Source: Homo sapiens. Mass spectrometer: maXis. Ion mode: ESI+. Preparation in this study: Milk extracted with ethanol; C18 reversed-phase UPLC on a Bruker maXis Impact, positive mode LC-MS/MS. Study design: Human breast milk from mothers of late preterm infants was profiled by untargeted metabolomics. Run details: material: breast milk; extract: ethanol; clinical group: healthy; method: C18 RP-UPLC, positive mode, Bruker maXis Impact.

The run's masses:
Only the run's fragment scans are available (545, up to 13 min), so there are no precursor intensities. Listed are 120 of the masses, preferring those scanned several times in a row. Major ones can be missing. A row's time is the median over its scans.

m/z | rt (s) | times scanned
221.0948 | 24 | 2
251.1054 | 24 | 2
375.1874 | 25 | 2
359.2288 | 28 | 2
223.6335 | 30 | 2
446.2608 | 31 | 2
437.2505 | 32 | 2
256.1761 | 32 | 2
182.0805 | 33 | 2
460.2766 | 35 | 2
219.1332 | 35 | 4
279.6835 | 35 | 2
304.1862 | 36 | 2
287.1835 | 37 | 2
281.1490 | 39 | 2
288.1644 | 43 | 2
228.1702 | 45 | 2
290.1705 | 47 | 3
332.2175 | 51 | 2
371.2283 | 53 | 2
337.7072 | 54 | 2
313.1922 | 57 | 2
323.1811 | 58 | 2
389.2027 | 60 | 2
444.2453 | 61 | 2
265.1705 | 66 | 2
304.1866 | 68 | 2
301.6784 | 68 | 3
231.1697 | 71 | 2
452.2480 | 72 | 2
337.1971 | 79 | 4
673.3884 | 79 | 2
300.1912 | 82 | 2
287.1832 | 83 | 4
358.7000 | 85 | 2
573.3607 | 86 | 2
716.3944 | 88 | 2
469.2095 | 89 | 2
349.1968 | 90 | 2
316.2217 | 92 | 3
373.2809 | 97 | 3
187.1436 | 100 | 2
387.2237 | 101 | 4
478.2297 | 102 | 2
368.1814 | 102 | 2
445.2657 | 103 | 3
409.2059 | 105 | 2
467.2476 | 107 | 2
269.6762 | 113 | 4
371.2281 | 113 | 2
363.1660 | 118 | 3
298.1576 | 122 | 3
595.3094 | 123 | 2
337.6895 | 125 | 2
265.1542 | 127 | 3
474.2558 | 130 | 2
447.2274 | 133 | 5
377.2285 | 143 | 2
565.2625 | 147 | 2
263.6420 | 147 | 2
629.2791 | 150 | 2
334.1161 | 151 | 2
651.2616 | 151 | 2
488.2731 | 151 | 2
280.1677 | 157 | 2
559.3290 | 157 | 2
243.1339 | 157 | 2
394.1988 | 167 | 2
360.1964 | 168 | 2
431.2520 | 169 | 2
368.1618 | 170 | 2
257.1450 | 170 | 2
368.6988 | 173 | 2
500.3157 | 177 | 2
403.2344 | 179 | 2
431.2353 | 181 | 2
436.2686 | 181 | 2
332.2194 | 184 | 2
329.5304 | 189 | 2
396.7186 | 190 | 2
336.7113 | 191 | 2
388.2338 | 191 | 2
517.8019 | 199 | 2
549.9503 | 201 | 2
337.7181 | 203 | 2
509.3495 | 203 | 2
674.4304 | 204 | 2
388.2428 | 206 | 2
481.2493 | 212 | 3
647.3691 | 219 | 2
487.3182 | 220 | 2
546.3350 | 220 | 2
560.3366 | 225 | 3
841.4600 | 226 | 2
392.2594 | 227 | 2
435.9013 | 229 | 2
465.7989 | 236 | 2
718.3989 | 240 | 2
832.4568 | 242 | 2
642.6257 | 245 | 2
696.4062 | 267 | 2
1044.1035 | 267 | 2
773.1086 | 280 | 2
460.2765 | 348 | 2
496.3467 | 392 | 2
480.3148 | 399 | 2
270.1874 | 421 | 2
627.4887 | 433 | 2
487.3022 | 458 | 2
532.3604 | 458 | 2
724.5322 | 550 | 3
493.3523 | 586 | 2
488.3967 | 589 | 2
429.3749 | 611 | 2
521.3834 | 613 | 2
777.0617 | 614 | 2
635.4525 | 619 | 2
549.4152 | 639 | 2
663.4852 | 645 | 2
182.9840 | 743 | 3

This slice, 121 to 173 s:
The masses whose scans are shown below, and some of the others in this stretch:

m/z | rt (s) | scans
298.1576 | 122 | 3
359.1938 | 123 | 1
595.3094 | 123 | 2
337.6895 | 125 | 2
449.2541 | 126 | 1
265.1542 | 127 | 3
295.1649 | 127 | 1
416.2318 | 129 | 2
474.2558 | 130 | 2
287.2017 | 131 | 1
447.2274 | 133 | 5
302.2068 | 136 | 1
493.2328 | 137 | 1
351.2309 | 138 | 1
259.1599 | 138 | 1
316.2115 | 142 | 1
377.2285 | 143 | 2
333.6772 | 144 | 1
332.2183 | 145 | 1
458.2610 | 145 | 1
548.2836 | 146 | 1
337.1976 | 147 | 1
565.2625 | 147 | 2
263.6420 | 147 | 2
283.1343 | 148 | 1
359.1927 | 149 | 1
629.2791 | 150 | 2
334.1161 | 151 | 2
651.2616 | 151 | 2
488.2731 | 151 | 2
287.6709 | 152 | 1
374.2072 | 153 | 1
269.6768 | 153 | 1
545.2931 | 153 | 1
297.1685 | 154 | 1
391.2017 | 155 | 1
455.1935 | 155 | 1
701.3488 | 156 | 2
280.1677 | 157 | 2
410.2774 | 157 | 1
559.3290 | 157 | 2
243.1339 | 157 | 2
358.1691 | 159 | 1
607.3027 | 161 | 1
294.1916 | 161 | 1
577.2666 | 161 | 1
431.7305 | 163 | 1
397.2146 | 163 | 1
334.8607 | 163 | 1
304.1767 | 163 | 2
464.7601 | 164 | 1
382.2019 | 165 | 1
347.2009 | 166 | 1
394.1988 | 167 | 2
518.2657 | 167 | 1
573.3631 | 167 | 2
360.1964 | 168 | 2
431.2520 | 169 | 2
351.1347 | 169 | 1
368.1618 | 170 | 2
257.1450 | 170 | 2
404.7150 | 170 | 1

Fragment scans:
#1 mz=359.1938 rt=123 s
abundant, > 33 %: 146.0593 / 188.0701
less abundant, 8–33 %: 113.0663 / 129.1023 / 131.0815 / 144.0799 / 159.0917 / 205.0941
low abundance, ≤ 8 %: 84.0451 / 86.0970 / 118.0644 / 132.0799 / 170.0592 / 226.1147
Likely formula C20H26N2O4 ([M+H]+, ion C20H27N2O4+).
Annotated peaks:
84.0451 C4H6NO+
86.0970 C5H12N+
118.0644 C8H8N+
131.0815 C5H11N2O2+
132.0799 C9H10N+
144.0799 C10H10N+
146.0593 C9H8NO+
159.0917 C10H11N2+
170.0592 C11H8NO+
188.0701 C11H10NO2+

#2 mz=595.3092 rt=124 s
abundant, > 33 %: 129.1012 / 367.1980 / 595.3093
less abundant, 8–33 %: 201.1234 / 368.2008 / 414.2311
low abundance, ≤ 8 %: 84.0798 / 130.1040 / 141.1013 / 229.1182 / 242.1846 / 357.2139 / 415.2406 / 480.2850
Likely formula C27H42N6O9 ([M+H]+, ion C27H43N6O9+).
Annotated peaks:
84.0798 C5H10N+
201.1234 C9H17N2O3+
242.1846 C12H24N3O2+
414.2311 C18H32N5O6+
595.3093 precursor

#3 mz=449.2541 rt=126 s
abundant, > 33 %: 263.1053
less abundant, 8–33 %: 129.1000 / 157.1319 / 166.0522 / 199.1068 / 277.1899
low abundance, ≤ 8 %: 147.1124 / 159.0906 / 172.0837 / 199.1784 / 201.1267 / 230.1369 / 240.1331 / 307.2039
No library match. Formula candidates: C26H33N4O3+, score 0.12. By mass alone: 159.0906 C10H11N2+.

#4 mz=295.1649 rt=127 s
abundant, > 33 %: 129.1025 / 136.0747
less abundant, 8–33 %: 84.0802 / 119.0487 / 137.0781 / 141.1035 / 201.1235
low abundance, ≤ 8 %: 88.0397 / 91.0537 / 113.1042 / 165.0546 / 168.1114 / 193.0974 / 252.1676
Likely formula C15H22N2O4 ([M+H]+, ion C15H23N2O4+).
Ranked candidates for C15H22N2O4 [M+H]+:
H-Leu-Tyr-OH, CC(C)CC(N)C(=O)NC(Cc1ccc(O)cc1)C(=O)O 0.08
H-Tyr-Leu-OH, CC(C)CC(NC(=O)C(N)Cc1ccc(O)cc1)C(=O)O 0.05
H-Tyr-Ile-OH, CCC(C)C(NC(=O)C(N)Cc1ccc(O)cc1)C(=O)O 0.05
CCC(C)NCC(=O)NC(Cc1ccc(O)cc1)C(=O)O 0.03
not listed 0.79
Annotated peaks:
84.0802 C5H10N+
88.0397 C3H6NO2+
91.0537 C7H7+
119.0487 C8H7O+
136.0747 C8H10NO+
165.0546 C9H9O3+
193.0974 C10H13N2O2+
201.1235 C9H17N2O3+ (C6H6O lost)

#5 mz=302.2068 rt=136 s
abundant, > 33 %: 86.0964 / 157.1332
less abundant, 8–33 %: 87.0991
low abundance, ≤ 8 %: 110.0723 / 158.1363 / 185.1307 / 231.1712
[M+H]+ of C14H27N3O4; a weak lead is Ala-Ile-Val, CCC(C)C(NC(=O)C(C)N)C(=O)NC(C(=O)O)C(C)C or something close to it.
Annotated peaks:
86.0964 C5H12N+
157.1332 C8H17N2O+

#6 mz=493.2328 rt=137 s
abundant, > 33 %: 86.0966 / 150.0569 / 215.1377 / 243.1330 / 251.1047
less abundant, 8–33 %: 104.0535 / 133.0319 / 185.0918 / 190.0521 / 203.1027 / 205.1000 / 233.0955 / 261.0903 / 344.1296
Likely formula C20H36N4O8S ([M+H]+, ion C20H37N4O8S+).
Ranked candidates for C20H36N4O8S [M+H]+:
CCC(C)C(N)C(=O)NC(CCC(=O)O)C(=O)NC(C(=O)NC(CCSC)C(=O)O)C(C)O (in silico) 0.05
CSCCC(NC(=O)C(NC(=O)C(CCC(=O)O)NC(=O)C(N)CC(C)C)C(C)O)C(=O)O (in silico) 0.05
not listed 0.90
Annotated peaks:
86.0966 C5H12N+
133.0319 C5H9O2S+
150.0569 C5H12NO2S+
185.0918 C8H13N2O3+
190.0521 C7H12NO3S+
203.1027 C8H15N2O4+
215.1377 C10H19N2O3+
243.1330 C11H19N2O4+
344.1296 C19H22NO3S+

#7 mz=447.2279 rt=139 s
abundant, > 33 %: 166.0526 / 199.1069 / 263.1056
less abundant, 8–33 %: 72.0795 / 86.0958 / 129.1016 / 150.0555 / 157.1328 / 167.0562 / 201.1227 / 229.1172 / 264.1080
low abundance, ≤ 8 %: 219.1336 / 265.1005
Likely formula C19H34N4O6S ([M+H]+, ion C19H35N4O6S+).
Annotated peaks:
72.0795 C4H10N+
86.0958 C5H12N+
157.1328 C8H17N2O+
166.0526 C5H12NO3S+
199.1069 C9H15N2O3+
201.1227 C9H17N2O3+
219.1336 C9H19N2O4+
229.1172 C10H17N2O4+
263.1056 C10H19N2O4S+

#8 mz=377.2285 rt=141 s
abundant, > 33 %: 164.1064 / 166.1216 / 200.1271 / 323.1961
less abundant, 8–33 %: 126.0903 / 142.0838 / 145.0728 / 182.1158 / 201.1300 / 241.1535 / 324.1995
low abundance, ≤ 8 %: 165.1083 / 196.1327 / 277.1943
Likely formula C17H32N2O7 ([M+H]+, ion C17H33N2O7+).
Annotated peaks:
126.0903 C7H12NO+
164.1064 C10H14NO+
166.1216 C10H16NO+
182.1158 C10H16NO2+
196.1327 C11H18NO2+
200.1271 C10H18NO3+
241.1535 C12H21N2O3+
323.1961 C17H27N2O4+ (3 H2O lost)

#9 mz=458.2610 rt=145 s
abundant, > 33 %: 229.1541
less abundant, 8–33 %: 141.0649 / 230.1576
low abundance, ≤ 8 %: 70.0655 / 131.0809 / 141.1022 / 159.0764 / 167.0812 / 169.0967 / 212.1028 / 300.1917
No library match. Formula: undetermined. By mass alone: 141.1022 C7H13N2O+, 141.0649 C6H9N2O2+, 70.0655 C4H8N+.

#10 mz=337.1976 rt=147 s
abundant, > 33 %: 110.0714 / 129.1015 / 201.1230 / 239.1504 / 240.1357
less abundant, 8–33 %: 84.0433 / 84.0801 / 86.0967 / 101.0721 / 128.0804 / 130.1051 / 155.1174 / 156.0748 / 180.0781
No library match. Formula candidates: C14H29N2O7+, score 0.12. By mass alone: 86.0967 C5H12N+, 84.0801 C5H10N+, 84.0433 C4H6NO+. Possible markers: 86.0967 (leucine or isoleucine immonium).

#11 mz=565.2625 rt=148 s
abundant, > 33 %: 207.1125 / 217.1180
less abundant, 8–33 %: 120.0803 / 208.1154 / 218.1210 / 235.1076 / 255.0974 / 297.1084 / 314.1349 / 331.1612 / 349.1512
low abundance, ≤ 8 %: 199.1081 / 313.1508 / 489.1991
Likely formula C25H36N6O9 ([M+H]+, ion C25H37N6O9+).
Ranked candidates for C25H36N6O9 [M+H]+:
CC(O)C(NC(=O)C1CCCN1C(=O)C(CC(N)=O)NC(=O)C(Cc1ccccc1)NC(=O)C(N)CO)C(=O)O (in silico) 0.20
not listed 0.80
Annotated peaks:
120.0803 C8H10N+
199.1081 C9H15N2O3+
207.1125 C11H15N2O2+
235.1076 C12H15N2O3+

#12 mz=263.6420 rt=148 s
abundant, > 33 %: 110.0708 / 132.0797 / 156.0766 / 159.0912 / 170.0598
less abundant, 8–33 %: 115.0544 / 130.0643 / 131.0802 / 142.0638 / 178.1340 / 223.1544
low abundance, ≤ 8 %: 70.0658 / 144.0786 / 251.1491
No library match. Formula: undetermined.

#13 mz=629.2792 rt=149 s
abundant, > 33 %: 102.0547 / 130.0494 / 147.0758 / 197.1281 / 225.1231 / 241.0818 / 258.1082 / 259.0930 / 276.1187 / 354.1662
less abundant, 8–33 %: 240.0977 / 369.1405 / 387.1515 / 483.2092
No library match. Formula: undetermined. By mass alone: 130.0494 C5H8NO3+, 102.0547 C4H8NO2+.

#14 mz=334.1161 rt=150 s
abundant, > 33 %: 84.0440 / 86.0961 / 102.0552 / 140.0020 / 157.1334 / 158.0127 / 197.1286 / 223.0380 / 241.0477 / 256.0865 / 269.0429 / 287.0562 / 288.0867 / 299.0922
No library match. Formula: undetermined. By mass alone: 157.1334 C8H17N2O+, 102.0552 C4H8NO2+, 86.0961 C5H12N+, 84.0440 C4H6NO+. Possible markers: 86.0961 (leucine or isoleucine immonium), 84.0440 (glutamate or glutamine fragment).

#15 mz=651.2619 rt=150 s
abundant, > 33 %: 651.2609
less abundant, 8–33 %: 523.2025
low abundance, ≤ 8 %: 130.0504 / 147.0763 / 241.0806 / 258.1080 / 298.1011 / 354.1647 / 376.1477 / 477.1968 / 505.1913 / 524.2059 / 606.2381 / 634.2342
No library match. Formula candidates: C27H43N2O16+, score 0.21. Mass differences fit NH3 to 634.2342, CH3NO to 606.2381.

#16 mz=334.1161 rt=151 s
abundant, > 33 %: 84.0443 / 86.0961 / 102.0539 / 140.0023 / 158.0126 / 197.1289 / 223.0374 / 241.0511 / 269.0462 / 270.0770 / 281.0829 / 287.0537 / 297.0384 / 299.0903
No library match. Formula: undetermined. By mass alone: 102.0539 C4H8NO2+, 86.0961 C5H12N+, 84.0443 C4H6NO+. Possible markers: 86.0961 (leucine or isoleucine immonium), 84.0443 (glutamate or glutamine fragment).

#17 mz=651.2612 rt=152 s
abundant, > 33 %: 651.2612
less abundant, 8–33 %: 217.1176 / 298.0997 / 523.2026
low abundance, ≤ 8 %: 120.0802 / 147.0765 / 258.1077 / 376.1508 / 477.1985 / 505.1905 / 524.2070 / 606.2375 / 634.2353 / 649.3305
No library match. Formula candidates: C27H43N2O16+, score 0.18. Mass differences fit CH3NO to 606.2375. By mass alone: 120.0802 C8H10N+. Possible markers: 120.0802 (phenylalanine immonium).

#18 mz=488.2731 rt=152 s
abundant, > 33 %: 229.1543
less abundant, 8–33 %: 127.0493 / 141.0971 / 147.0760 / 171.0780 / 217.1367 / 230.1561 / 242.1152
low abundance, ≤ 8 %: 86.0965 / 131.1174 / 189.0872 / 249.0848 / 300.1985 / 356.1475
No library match. Formula: undetermined. By mass alone: 127.0493 C5H7N2O2+, 86.0965 C5H12N+.

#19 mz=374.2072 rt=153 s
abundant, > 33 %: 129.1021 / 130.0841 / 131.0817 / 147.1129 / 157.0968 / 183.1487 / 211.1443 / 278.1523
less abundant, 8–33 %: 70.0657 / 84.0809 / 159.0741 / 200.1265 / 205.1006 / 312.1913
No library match. Formula candidates: C20H28N3O4+, score 0.41. By mass alone: 84.0809 C5H10N+, 70.0657 C4H8N+. Possible markers: 84.0809 (lysine or pipecolate immonium), 70.0657 (proline immonium).

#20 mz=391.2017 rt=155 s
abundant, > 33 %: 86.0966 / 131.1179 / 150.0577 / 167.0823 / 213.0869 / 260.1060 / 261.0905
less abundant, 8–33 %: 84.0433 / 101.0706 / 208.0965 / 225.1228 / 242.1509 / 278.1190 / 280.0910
[M+H]+ of C16H30N4O5S; a weak lead is Leu-Gln-Met, CSCCC(NC(=O)C(CCC(N)=O)NC(=O)C(N)CC(C)C)C(=O)O or something close to it.
Ranked candidates for C16H30N4O5S [M+H]+:
Leu-Gln-Met, CSCCC(NC(=O)C(CCC(N)=O)NC(=O)C(N)CC(C)C)C(=O)O 0.18
Ile-Gln-Met, CCC(C)C(N)C(=O)NC(CCC(N)=O)C(=O)NC(CCSC)C(=O)O 0.05
not listed 0.77
Annotated peaks:
84.0433 C4H6NO+
86.0966 C5H12N+
101.0706 C4H9N2O+
131.1179 C6H15N2O+
150.0577 C5H12NO2S+
208.0965 C11H14NO3+
213.0869 C9H13N2O4+
225.1228 C11H17N2O3+
260.1060 C10H18N3O3S+
261.0905 C10H17N2O4S+
278.1190 C15H20NO2S+

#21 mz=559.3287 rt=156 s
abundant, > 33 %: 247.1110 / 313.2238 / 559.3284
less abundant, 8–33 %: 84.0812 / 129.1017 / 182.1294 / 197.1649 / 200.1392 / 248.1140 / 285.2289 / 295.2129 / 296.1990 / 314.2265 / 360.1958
Likely formula C25H46N6O6S ([M+H]+, ion C25H47N6O6S+). Likely class: Polypeptides.
Ranked candidates for C25H46N6O6S [M+H]+:
CSCCC(NC(=O)C1CCCN1C(=O)C(CC(C)C)NC(=O)C(CCCCN)NC(=O)C(C)N)C(=O)O (in silico) 0.04
CSCCC(NC(=O)C1CCCN1C(=O)C(CC(C)C)NC(=O)C(C)NC(=O)C(N)CCCCN)C(=O)O (in silico) 0.04
CCC(C)C(NC(=O)C(C)NC(=O)C(N)CCCCN)C(=O)N1CCCC1C(=O)NC(CCSC)C(=O)O (in silico) 0.03
not listed 0.89
Annotated peaks:
84.0812 C5H10N+
197.1649 C11H21N2O+
200.1392 C9H18N3O2+
559.3284 precursor

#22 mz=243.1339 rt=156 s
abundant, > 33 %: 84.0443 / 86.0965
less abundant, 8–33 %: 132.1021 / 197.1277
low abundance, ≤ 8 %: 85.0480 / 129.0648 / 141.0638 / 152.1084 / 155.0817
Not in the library, but it fragments like Pyroglutamylvaline (CC(C)C(NC(=O)C1CCC(=O)N1)C(=O)O) offset by +14.0157 = +CH2. So [M+H]+ of C11H18N2O4. Likely change: one more CH2 (methylated form or homolog). The link is tentative.
Annotated peaks:
84.0443 C4H6NO+
86.0965 C5H12N+
129.0648 C5H9N2O2+
132.1021 C6H14NO2+
197.1277 C10H17N2O2+ (CH2O2 lost)

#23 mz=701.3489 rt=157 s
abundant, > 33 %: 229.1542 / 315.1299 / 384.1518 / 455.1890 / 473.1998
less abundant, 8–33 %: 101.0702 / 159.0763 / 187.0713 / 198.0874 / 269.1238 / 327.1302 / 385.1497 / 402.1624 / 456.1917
Likely formula C29H48N8O12 ([M+H]+, ion C29H49N8O12+).
Ranked candidates for C29H48N8O12 [M+H]+:
CC(C)CC(NC(=O)C1CCCN1C(=O)C(C)NC(=O)C(CO)NC(=O)C(CCC(N)=O)NC(=O)C(C)NC(=O)C(N)CC(=O)O)C(=O)O 0.30
not listed 0.70
Annotated peaks:
101.0702 C4H9N2O+
159.0763 C6H11N2O3+
229.1542 C11H21N2O3+

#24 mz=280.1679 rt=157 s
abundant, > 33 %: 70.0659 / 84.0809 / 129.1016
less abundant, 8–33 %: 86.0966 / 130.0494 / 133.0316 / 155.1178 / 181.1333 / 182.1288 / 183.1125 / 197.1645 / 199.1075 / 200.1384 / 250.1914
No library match. Formula: undetermined. By mass alone: 86.0966 C5H12N+, 84.0809 C5H10N+, 70.0659 C4H8N+. Possible markers: 86.0966 (leucine or isoleucine immonium), 84.0809 (lysine or pipecolate immonium), 70.0659 (proline immonium).

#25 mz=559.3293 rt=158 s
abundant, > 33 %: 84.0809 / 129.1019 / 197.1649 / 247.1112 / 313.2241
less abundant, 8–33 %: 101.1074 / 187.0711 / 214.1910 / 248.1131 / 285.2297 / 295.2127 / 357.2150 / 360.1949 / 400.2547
Likely formula C25H46N6O6S ([M+H]+, ion C25H47N6O6S+). Likely class: Polypeptides. A better scan would help confirm this.
Ranked candidates for C25H46N6O6S [M+H]+:
CSCCC(NC(=O)C1CCCN1C(=O)C(CC(C)C)NC(=O)C(CCCCN)NC(=O)C(C)N)C(=O)O (in silico) 0.04
CSCCC(NC(=O)C1CCCN1C(=O)C(CC(C)C)NC(=O)C(C)NC(=O)C(N)CCCCN)C(=O)O (in silico) 0.03
CCC(C)C(NC(=O)C(C)NC(=O)C(N)CCCCN)C(=O)N1CCCC1C(=O)NC(CCSC)C(=O)O (in silico) 0.03
not listed 0.90
Annotated peaks:
84.0809 C5H10N+
101.1074 C5H13N2+
197.1649 C11H21N2O+
214.1910 C11H24N3O+
285.2297 C19H29N2+
313.2241 C20H29N2O+
357.2150 C13H33N4O5S+

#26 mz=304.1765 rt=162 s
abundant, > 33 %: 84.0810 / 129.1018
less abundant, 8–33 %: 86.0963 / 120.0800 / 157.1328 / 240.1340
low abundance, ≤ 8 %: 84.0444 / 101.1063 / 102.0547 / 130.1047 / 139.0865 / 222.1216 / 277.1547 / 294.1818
Best ion formula, uncertain: C15H22N5O2+. The call may need more than this one scan.
Ranked candidates for C15H21N5O2 [M+H]+:
N=C(N)NCCCC1NC(=O)C(Cc2ccccc2)NC1=O 0.31
not listed 0.69
Annotated peaks:
84.0444 C4H6NO+
84.0810 C5H10N+
86.0963 C5H12N+
120.0800 C8H10N+
157.1328 C8H17N2O+
240.1340 C14H16N4+•

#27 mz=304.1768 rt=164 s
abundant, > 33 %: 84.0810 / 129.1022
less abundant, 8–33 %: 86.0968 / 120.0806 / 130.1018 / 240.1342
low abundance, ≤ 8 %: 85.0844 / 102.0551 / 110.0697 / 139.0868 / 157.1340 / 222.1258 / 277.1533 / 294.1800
Best ion formula, uncertain: C14H26NO6+. The call may need more than this one scan. Much of the strong signal is not assigned to this ion.

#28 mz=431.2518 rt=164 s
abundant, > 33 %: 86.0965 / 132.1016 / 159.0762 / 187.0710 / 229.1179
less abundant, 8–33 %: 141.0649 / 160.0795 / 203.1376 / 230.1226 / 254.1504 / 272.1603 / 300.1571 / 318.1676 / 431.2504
Likely formula C19H34N4O7 ([M+H]+, ion C19H35N4O7+).
Annotated peaks:
86.0965 C5H12N+
132.1016 C6H14NO2+
141.0649 C6H9N2O2+
159.0762 C6H11N2O3+
187.0710 C7H11N2O4+
203.1376 C9H19N2O3+
229.1179 C10H17N2O4+
300.1571 C18H22NO3+
318.1676 C18H24NO4+
431.2504 precursor

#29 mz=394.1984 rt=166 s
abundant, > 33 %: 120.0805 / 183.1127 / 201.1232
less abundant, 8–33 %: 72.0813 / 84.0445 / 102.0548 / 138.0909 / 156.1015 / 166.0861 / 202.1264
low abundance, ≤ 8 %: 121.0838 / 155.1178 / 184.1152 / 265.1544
Putatively Glu-Val-Phe (C19H27N3O6, [M+H]+): CC(C)C(NC(=O)C(N)CCC(=O)O)C(=O)NC(Cc1ccccc1)C(=O)O.
Annotated peaks:
72.0813 C4H10N+ valine immonium
84.0445 C4H6NO+
102.0548 C4H8NO2+ (piece *C(N)CCC(=O)O)
120.0805 C8H10N+ phenylalanine immonium
138.0909 C8H12NO+
155.1178 C8H15N2O+
156.1015 C8H14NO2+
166.0861 C9H12NO2+ (piece *NC(Cc1ccccc1)C(=O)O)
183.1127 C9H15N2O2+
201.1232 C9H17N2O3+ (piece *C(NC(=O)C(N)CCC(=O)O)C(C)C)
265.1544 C14H21N2O3+ (piece *NC(C(=O)NC(Cc1ccccc1)C(=O)O)C(C)C)

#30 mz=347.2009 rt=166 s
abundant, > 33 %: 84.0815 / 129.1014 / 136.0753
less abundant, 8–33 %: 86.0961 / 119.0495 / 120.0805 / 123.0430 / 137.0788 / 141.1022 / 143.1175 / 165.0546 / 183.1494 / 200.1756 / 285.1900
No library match. Formula: undetermined. By mass alone: 141.1022 C7H13N2O+, 120.0805 C8H10N+, 86.0961 C5H12N+. Possible markers: 86.0961 (leucine or isoleucine immonium).

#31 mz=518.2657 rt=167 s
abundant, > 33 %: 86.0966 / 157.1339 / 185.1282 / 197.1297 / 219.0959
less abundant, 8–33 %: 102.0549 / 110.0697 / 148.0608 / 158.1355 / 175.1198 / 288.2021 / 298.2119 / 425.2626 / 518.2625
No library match. Formula: undetermined. By mass alone: 157.1339 C8H17N2O+, 102.0549 C4H8NO2+, 86.0966 C5H12N+. Possible markers: 86.0966 (leucine or isoleucine immonium).

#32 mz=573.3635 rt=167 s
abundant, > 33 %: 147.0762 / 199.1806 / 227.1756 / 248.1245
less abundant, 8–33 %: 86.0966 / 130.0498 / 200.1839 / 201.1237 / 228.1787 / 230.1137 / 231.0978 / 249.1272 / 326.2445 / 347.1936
[M+H]+ of C26H48N6O8; a weak lead is CCC(C)C(NC(=O)C(N)CC(C)C)C(=O)NC(C(=O)NC(C(=O)NC(CCC(N)=O)C(=O)O)C(C)O)C(C)C or something close to it.
Ranked candidates for C26H48N6O8 [M+H]+:
CCC(C)C(NC(=O)C(N)CC(C)C)C(=O)NC(C(=O)NC(C(=O)NC(CCC(N)=O)C(=O)O)C(C)O)C(C)C 0.25
not listed 0.75
Annotated peaks:
86.0966 C5H12N+
130.0498 C5H8NO3+
147.0762 C5H11N2O3+
199.1806 C11H23N2O+
201.1237 C9H17N2O3+
227.1756 C12H23N2O2+

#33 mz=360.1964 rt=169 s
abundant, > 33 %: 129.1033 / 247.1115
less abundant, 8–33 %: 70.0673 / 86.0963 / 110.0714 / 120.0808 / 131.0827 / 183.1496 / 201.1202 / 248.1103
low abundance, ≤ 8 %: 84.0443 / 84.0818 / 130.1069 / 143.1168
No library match. Formula: undetermined. By mass alone: 120.0808 C8H10N+, 86.0963 C5H12N+, 84.0443 C4H6NO+. Possible markers: 86.0963 (leucine or isoleucine immonium).

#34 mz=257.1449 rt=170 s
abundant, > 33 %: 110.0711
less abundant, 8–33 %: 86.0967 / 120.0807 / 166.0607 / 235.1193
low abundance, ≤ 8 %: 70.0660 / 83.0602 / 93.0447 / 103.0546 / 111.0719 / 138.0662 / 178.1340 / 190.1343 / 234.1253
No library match. Formula: undetermined. By mass alone: 120.0807 C8H10N+, 86.0967 C5H12N+. Possible markers: 120.0807 (phenylalanine immonium).

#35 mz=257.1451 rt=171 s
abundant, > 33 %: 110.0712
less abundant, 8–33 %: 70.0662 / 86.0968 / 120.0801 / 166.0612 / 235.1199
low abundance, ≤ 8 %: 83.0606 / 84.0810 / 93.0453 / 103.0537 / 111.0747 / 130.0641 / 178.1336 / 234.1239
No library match. Formula: undetermined. By mass alone: 86.0968 C5H12N+, 83.0606 C4H7N2+.

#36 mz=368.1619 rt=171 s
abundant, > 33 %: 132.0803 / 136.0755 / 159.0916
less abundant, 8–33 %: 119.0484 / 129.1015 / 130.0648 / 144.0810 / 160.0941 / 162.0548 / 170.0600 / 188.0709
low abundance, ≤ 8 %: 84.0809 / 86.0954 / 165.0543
[M+H]+ of C20H21N3O4; a weak lead is Tryptophyltyrosine, NC(Cc1c[nH]c2ccccc12)C(=O)NC(Cc1ccc(O)cc1)C(=O)O or something close to it.
Annotated peaks:
84.0809 C5H10N+
86.0954 C5H12N+
119.0484 C8H7O+
130.0648 C9H8N+
132.0803 C9H10N+
136.0755 C8H10NO+
144.0810 C10H10N+
159.0916 C10H11N2+
162.0548 C9H8NO2+
165.0543 C9H9O3+
170.0600 C11H8NO+
188.0709 C11H10NO2+

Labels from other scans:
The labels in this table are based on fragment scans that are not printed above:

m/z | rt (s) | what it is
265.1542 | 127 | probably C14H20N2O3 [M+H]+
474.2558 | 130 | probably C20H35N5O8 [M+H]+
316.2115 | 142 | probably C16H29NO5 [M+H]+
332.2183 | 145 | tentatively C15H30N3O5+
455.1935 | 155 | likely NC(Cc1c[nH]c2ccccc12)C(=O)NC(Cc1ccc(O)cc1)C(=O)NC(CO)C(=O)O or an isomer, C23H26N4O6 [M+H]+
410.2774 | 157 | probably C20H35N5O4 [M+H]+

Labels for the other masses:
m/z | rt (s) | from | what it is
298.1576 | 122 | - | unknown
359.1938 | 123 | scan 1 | probably C20H26N2O4 [M+H]+
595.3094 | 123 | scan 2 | probably C27H42N6O9 [M+H]+
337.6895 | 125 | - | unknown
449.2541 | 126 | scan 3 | unknown
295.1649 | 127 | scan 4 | probably C15H22N2O4 [M+H]+
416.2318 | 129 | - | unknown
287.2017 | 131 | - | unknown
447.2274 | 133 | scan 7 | probably C19H34N4O6S [M+H]+
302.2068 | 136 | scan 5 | tentatively Ala-Ile-Val or an isomer, C14H27N3O4 [M+H]+
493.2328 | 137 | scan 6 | probably C20H36N4O8S [M+H]+
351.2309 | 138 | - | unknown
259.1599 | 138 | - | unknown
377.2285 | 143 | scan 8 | probably C17H32N2O7 [M+H]+
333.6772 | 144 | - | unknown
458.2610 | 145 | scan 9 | unknown
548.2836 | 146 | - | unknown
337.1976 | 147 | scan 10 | unknown
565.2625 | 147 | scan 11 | probably C25H36N6O9 [M+H]+
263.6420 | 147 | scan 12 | unknown
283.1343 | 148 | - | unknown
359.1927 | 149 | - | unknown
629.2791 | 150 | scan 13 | unknown
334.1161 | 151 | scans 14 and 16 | unknown
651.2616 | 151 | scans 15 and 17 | unknown
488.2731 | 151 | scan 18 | unknown
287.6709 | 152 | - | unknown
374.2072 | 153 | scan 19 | unknown
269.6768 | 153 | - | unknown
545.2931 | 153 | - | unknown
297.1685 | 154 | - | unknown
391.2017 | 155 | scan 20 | tentatively Leu-Gln-Met or an isomer, C16H30N4O5S [M+H]+
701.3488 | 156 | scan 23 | probably C29H48N8O12 [M+H]+
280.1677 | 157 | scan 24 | unknown
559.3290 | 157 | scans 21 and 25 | probably C25H46N6O6S [M+H]+
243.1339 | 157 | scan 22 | probably C11H18N2O4 [M+H]+
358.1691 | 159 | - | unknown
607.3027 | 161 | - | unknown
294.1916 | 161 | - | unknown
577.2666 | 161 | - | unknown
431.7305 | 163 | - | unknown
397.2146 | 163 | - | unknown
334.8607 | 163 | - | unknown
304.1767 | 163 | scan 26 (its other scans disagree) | tentatively C15H22N5O2+
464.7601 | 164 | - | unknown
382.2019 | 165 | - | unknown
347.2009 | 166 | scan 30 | unknown
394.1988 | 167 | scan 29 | putatively Glu-Val-Phe, C19H27N3O6 [M+H]+
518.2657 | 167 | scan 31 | unknown
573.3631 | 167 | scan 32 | tentatively CCC(C)C(NC(=O)C(N)CC(C)C)C(=O)NC(C(=O)NC(C(=O)NC(CCC(N)=O)C(=O)O)C(C)O)C(C)C or an isomer, C26H48N6O8 [M+H]+
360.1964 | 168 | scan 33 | unknown
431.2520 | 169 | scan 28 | probably C19H34N4O7 [M+H]+
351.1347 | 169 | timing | probably [M+H-NH3]+ of the molecule that gives 368.1618 (tentatively Tryptophyltyrosine or an isomer)
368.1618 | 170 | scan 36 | tentatively Tryptophyltyrosine or an isomer, C20H21N3O4 [M+H]+
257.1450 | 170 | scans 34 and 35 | unknown
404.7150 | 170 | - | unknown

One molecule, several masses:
- At 170 s, 2 masses probably come from one molecule, tentatively Tryptophyltyrosine or an isomer (C20H21N3O4): 368.1618 [M+H]+ and 351.1347 [M+H-NH3]+.